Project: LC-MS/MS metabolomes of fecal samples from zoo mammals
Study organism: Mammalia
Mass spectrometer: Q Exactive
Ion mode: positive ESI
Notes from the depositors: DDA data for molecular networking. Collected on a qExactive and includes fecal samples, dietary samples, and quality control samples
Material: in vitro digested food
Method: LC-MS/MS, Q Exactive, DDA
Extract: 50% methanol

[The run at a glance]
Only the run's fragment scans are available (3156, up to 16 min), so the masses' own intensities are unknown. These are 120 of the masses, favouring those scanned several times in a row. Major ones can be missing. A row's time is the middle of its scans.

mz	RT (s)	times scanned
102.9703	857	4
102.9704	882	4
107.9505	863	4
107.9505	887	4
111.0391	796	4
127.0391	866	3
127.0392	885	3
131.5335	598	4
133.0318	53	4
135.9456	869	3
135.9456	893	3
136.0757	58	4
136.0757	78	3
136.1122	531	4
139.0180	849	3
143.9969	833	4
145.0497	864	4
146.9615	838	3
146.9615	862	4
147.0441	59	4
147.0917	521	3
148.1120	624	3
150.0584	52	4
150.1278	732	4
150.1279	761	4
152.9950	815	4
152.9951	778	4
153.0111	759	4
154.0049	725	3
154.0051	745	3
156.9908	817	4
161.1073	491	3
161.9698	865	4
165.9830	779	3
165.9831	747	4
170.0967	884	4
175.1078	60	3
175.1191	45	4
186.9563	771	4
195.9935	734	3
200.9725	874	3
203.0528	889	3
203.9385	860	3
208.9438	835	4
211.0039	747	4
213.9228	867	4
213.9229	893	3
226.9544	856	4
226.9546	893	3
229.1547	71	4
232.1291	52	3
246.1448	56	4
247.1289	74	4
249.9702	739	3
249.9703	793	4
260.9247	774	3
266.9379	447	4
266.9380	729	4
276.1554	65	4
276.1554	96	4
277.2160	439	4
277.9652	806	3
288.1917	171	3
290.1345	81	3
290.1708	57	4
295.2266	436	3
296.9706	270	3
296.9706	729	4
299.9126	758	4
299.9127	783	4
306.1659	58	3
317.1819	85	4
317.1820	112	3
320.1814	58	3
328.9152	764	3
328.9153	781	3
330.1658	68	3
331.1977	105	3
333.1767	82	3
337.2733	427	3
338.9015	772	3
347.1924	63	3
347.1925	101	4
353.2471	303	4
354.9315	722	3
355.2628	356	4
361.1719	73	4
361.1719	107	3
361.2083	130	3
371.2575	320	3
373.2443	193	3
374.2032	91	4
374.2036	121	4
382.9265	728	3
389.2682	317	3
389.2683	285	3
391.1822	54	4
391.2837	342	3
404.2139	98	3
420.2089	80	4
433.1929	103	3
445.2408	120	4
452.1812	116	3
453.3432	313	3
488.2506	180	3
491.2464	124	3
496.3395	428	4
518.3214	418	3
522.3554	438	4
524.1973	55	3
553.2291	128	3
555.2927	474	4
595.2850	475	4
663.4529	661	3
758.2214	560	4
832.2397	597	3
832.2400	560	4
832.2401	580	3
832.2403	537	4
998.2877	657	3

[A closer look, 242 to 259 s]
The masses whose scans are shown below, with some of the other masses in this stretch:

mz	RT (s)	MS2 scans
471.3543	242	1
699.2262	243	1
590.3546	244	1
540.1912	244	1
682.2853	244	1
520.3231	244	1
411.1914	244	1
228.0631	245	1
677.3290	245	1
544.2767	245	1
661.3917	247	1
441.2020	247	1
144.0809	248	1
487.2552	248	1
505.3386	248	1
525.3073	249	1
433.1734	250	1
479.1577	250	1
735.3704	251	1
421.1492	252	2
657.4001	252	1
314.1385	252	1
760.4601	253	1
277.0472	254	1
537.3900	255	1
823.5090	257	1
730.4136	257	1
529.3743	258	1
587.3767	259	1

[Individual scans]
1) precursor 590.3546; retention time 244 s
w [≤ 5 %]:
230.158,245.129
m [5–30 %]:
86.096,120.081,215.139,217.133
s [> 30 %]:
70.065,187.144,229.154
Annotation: C30H48N5O7+; most likely C30H47N5O7 as [M+H]+. No structure assigned.
Annotated peaks: 245.129 C14H17N2O2+ | 229.154 C11H21N2O3+ | 217.133 C13H17N2O+ | 215.139 C10H19N2O3+ | 187.144 C9H19N2O2+ | 120.081 C8H10N+ | 86.096 C5H12N+ | 70.065 C4H8N+

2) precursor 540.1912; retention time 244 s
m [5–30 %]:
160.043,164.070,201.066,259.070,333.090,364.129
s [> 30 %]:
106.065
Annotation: C26H30N5O6S+; most likely C26H29N5O6S as [M+H]+. No structure assigned.
Annotated peaks: 164.070 C9H10NO2+ | 160.043 C6H10NO2S+ | 106.065 C7H8N+

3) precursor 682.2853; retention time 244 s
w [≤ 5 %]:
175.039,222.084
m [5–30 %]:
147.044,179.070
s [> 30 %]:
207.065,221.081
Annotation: Ion formula C35H41N5NaO8+; adduct and structure open. This ion alone may not settle the call.
Annotated peaks: 221.081 C12H13O4+ | 207.065 C11H11O4+ | 179.070 C10H11O3+ | 175.039 C10H7O3+ | 147.044 C9H7O2+

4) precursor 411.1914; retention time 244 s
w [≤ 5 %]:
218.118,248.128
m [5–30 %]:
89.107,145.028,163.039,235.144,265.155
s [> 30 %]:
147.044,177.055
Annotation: Likely COc1cc(C=CC(=O)NCCCCNC(=O)C=Cc2ccc(O)cc2)ccc1O (C23H26N2O5, [M+H]+).
Chance of each structure for C23H26N2O5 [M+H]+: 0.71 COc1cc(C=CC(=O)NCCCCNC(=O)C=Cc2ccc(O)cc2)ccc1O | 0.04 Coumaroyl feruloylputrescine, COc1cc(C=CC(=O)N(CCCCN)C(=O)C=Cc2ccc(O)cc2)ccc1O | 0.25 other
Annotated peaks: 265.155 C14H21N2O3+ | 248.128 C14H18NO3+ | 235.144 C13H19N2O2+ | 218.118 C13H16NO2+ | 177.055 C10H9O3+ feruloyl acylium | 163.039 C9H7O3+ caffeoyl acylium | 147.044 C9H7O2+ coumaroyl acylium | 145.028 C9H5O2+ | 89.107 C4H13N2+

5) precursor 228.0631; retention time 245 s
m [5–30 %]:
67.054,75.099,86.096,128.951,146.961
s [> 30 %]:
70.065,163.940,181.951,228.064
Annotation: Small ions: 86.096 C5H12N+, 70.065 C4H8N+, 67.054 C5H7+. Possible markers: 86.096 (leucine or isoleucine immonium), 70.065 (proline immonium).

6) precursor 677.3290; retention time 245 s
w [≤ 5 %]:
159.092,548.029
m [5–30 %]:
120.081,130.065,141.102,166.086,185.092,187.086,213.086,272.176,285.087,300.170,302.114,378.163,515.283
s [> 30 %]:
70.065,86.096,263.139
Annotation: C35H45N6O8+; most likely C35H44N6O8 as [M+H]+. No structure assigned. Likely class: Polypeptides.
Annotated peaks: 378.163 C13H24N5O8+ | 302.114 C15H16N3O4+ | 300.170 C17H22N3O2+ | 285.087 C15H13N2O4+ | 272.176 C16H22N3O+ | 263.139 C14H19N2O3+ | 213.086 C9H13N2O4+ | 187.086 C11H11N2O+ | 185.092 C8H13N2O3+ | 166.086 C9H12NO2+ | 159.092 C10H11N2+ | 141.102 C7H13N2O+ | 130.065 C9H8N+ | 120.081 C8H10N+ | 86.096 C5H12N+ | 70.065 C4H8N+

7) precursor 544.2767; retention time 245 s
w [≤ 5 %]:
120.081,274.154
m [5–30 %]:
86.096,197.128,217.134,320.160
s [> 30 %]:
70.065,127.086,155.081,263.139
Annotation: Best ion formula, uncertain: C27H38N5O7+.
Annotated peaks: 320.160 C16H22N3O4+ | 274.154 C15H20N3O2+ | 263.139 C14H19N2O3+ | 217.134 C13H17N2O+ | 197.128 C10H17N2O2+ | 155.081 C7H11N2O2+ | 127.086 C6H11N2O+ | 120.081 C8H10N+ | 86.096 C5H12N+ | 70.065 C4H8N+

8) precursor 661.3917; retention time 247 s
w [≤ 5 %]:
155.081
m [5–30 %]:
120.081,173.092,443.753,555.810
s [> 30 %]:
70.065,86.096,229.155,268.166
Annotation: C33H53N6O8+; most likely C33H52N6O8 as [M+H]+. No structure assigned.
Annotated peaks: 268.166 C13H22N3O3+ | 229.155 C11H21N2O3+ | 173.092 C7H13N2O3+ | 155.081 C7H11N2O2+ | 120.081 C8H10N+ | 86.096 C5H12N+ | 70.065 C4H8N+

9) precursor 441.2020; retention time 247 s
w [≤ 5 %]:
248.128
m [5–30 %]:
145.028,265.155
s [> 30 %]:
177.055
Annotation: Level 3: C24H28N2O6 | [M+H]+ | Diferuloyl putrescine or isomer | COc1cc(C=CC(=O)NCCCCNC(=O)C=Cc2ccc(O)c(OC)c2)ccc1O.
Annotated peaks: 265.155 C14H21N2O3+ | 248.128 C14H18NO3+ | 177.055 C10H9O3+ | 145.028 C9H5O2+

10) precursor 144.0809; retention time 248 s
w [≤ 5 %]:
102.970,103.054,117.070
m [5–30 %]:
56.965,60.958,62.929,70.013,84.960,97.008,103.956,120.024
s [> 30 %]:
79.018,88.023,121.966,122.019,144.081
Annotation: Best ion formula, uncertain: C10H10N+. This ion alone may not settle the call. Some main peaks are unassigned, so the spectrum may be mixed.

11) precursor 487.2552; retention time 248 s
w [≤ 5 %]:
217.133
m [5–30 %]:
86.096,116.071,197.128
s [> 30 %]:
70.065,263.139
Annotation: Ion formula C25H35N4O6+; adduct and structure open.
Annotated peaks: 263.139 C14H19N2O3+ | 217.133 C13H17N2O+ | 197.128 C10H17N2O2+ | 116.071 C5H10NO2+ | 86.096 C5H12N+ | 70.065 C4H8N+

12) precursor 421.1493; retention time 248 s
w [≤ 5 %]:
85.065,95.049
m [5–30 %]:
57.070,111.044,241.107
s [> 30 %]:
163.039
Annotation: Ion formula C21H25O9+; adduct and structure open.
Annotated peaks: 241.107 C12H17O5+ | 163.039 C9H7O3+ | 111.044 C6H7O2+ | 95.049 C6H7O+ | 85.065 C5H9O+ | 57.070 C4H9+

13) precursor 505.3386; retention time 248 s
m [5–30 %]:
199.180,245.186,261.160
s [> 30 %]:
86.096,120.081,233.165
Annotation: Ion formula C27H45N4O5+; adduct and structure open. Likely class: Polypeptides.
Annotated peaks: 261.160 C15H21N2O2+ | 245.186 C12H25N2O3+ | 233.165 C14H21N2O+ | 199.180 C11H23N2O+ | 120.081 C8H10N+ | 86.096 C5H12N+

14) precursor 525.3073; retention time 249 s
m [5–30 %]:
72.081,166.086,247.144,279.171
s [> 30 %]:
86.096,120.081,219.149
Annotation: Ion formula C29H41N4O5+; adduct and structure open.
Annotated peaks: 279.171 C15H23N2O3+ | 247.144 C14H19N2O2+ | 219.149 C13H19N2O+ | 166.086 C9H12NO2+ | 120.081 C8H10N+ | 86.096 C5H12N+ | 72.081 C4H10N+

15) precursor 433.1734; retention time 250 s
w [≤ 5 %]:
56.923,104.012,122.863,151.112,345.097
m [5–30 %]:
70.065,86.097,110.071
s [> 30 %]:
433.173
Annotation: [M+Na]+ of C23H26N2O5; best candidate, uncertain: COc1cc(C=CC(=O)NCCCCNC(=O)C=Cc2ccc(O)cc2)ccc1O. This ion alone may not settle the call.
Annotated peaks: 433.173 C23H26N2NaO5+ (precursor) | 345.097 C19H16NNaO4+• | 151.112 C10H15O+ | 86.097 C5H12N+ | 70.065 C4H8N+

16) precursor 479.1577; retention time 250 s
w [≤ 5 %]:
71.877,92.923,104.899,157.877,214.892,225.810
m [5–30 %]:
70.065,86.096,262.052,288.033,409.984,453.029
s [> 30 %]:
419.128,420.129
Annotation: Appears at about the same time as scan 9, and the two masses fit one molecule, C24H28N2O6, as [M+H]+ there and [M+K]+ here. That would make the ion C24H28KN2O6+.

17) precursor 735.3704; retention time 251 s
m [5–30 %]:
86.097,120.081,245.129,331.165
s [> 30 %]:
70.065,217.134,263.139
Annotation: Ion formula C38H51N6O9+; adduct and structure open.
Annotated peaks: 331.165 C18H23N2O4+ | 263.139 C14H19N2O3+ | 245.129 C14H17N2O2+ | 217.134 C13H17N2O+ | 120.081 C8H10N+ | 86.097 C5H12N+ | 70.065 C4H8N+

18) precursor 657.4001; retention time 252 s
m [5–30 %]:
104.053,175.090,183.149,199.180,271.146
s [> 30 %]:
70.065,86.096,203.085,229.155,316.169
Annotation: Best ion formula, uncertain: C31H57N6O7S+.
Annotated peaks: 229.155 C11H21N2O3+ | 199.180 C11H23N2O+ | 183.149 C10H19N2O+ | 175.090 C7H15N2OS+ | 104.053 C4H10NS+ | 86.096 C5H12N+ | 70.065 C4H8N+

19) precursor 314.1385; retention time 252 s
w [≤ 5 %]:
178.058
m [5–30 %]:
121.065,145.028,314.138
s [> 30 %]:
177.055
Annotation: Ion formula C18H20NO4+; adduct and structure open.
Annotated peaks: 314.138 C18H20NO4+ (precursor) | 177.055 C10H9O3+ | 145.028 C9H5O2+ | 121.065 C8H9O+

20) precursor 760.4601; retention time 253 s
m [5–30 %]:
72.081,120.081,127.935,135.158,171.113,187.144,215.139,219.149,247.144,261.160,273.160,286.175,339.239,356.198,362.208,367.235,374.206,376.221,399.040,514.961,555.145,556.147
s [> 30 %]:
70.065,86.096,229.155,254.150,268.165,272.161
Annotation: Small ions: 171.113 C8H15N2O2+, 120.081 C8H10N+, 86.096 C5H12N+, 72.081 C4H10N+, 70.065 C4H8N+. Possible markers: 86.096 (leucine or isoleucine immonium), 70.065 (proline immonium).

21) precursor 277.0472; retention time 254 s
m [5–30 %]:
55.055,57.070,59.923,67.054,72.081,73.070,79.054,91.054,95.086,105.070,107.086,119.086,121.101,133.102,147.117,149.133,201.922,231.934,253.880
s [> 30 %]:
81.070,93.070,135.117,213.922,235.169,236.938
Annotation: Best ion formula, uncertain: C12H14KO5+. Some main peaks are unassigned, so the spectrum may be mixed.

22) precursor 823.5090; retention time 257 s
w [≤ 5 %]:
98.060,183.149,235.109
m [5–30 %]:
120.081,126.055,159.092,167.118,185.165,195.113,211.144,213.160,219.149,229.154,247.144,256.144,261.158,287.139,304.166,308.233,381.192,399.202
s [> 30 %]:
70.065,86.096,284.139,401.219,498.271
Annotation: Small ions: 167.118 C9H15N2O+, 159.092 C10H11N2+, 126.055 C6H8NO2+, 120.081 C8H10N+, 86.096 C5H12N+, 70.065 C4H8N+. Possible markers: 159.092 (tryptophan immonium), 86.096 (leucine or isoleucine immonium), 70.065 (proline immonium).

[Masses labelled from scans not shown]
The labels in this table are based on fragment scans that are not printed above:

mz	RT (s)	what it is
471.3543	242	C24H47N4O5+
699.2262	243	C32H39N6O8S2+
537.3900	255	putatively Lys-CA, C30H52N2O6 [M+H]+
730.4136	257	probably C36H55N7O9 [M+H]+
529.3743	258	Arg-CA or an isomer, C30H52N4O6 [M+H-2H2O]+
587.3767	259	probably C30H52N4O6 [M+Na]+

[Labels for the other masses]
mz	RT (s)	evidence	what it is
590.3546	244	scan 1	probably C30H47N5O7 [M+H]+
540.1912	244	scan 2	probably C26H29N5O6S [M+H]+
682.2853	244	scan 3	probably C35H41N5NaO8+
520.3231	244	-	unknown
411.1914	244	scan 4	likely COc1cc(C=CC(=O)NCCCCNC(=O)C=Cc2ccc(O)cc2)ccc1O, C23H26N2O5 [M+H]+
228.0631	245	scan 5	unknown
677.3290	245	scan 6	probably C35H44N6O8 [M+H]+
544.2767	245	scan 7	tentatively C27H38N5O7+
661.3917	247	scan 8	probably C33H52N6O8 [M+H]+
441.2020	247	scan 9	tentatively Diferuloyl putrescine or an isomer, C24H28N2O6 [M+H]+
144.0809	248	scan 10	tentatively C10H10N+ (the spectrum may be mixed)
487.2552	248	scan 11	C25H35N4O6+
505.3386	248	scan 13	C27H45N4O5+
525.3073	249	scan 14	C29H41N4O5+
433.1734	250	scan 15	tentatively COc1cc(C=CC(=O)NCCCCNC(=O)C=Cc2ccc(O)cc2)ccc1O, C23H26N2O5 [M+Na]+
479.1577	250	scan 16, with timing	probably [M+K]+ of the molecule that gives 441.2020 (tentatively Diferuloyl putrescine or an isomer)
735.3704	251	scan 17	C38H51N6O9+
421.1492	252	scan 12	C21H25O9+
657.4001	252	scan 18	tentatively C31H57N6O7S+
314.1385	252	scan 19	C18H20NO4+
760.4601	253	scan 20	unknown
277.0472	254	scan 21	tentatively C12H14KO5+ (the spectrum may be mixed)
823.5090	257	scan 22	unknown

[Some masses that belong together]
- At 247 s, 2 masses probably come from one molecule, tentatively Diferuloyl putrescine or an isomer (C24H28N2O6): 441.2020 [M+H]+ and 479.1577 [M+K]+.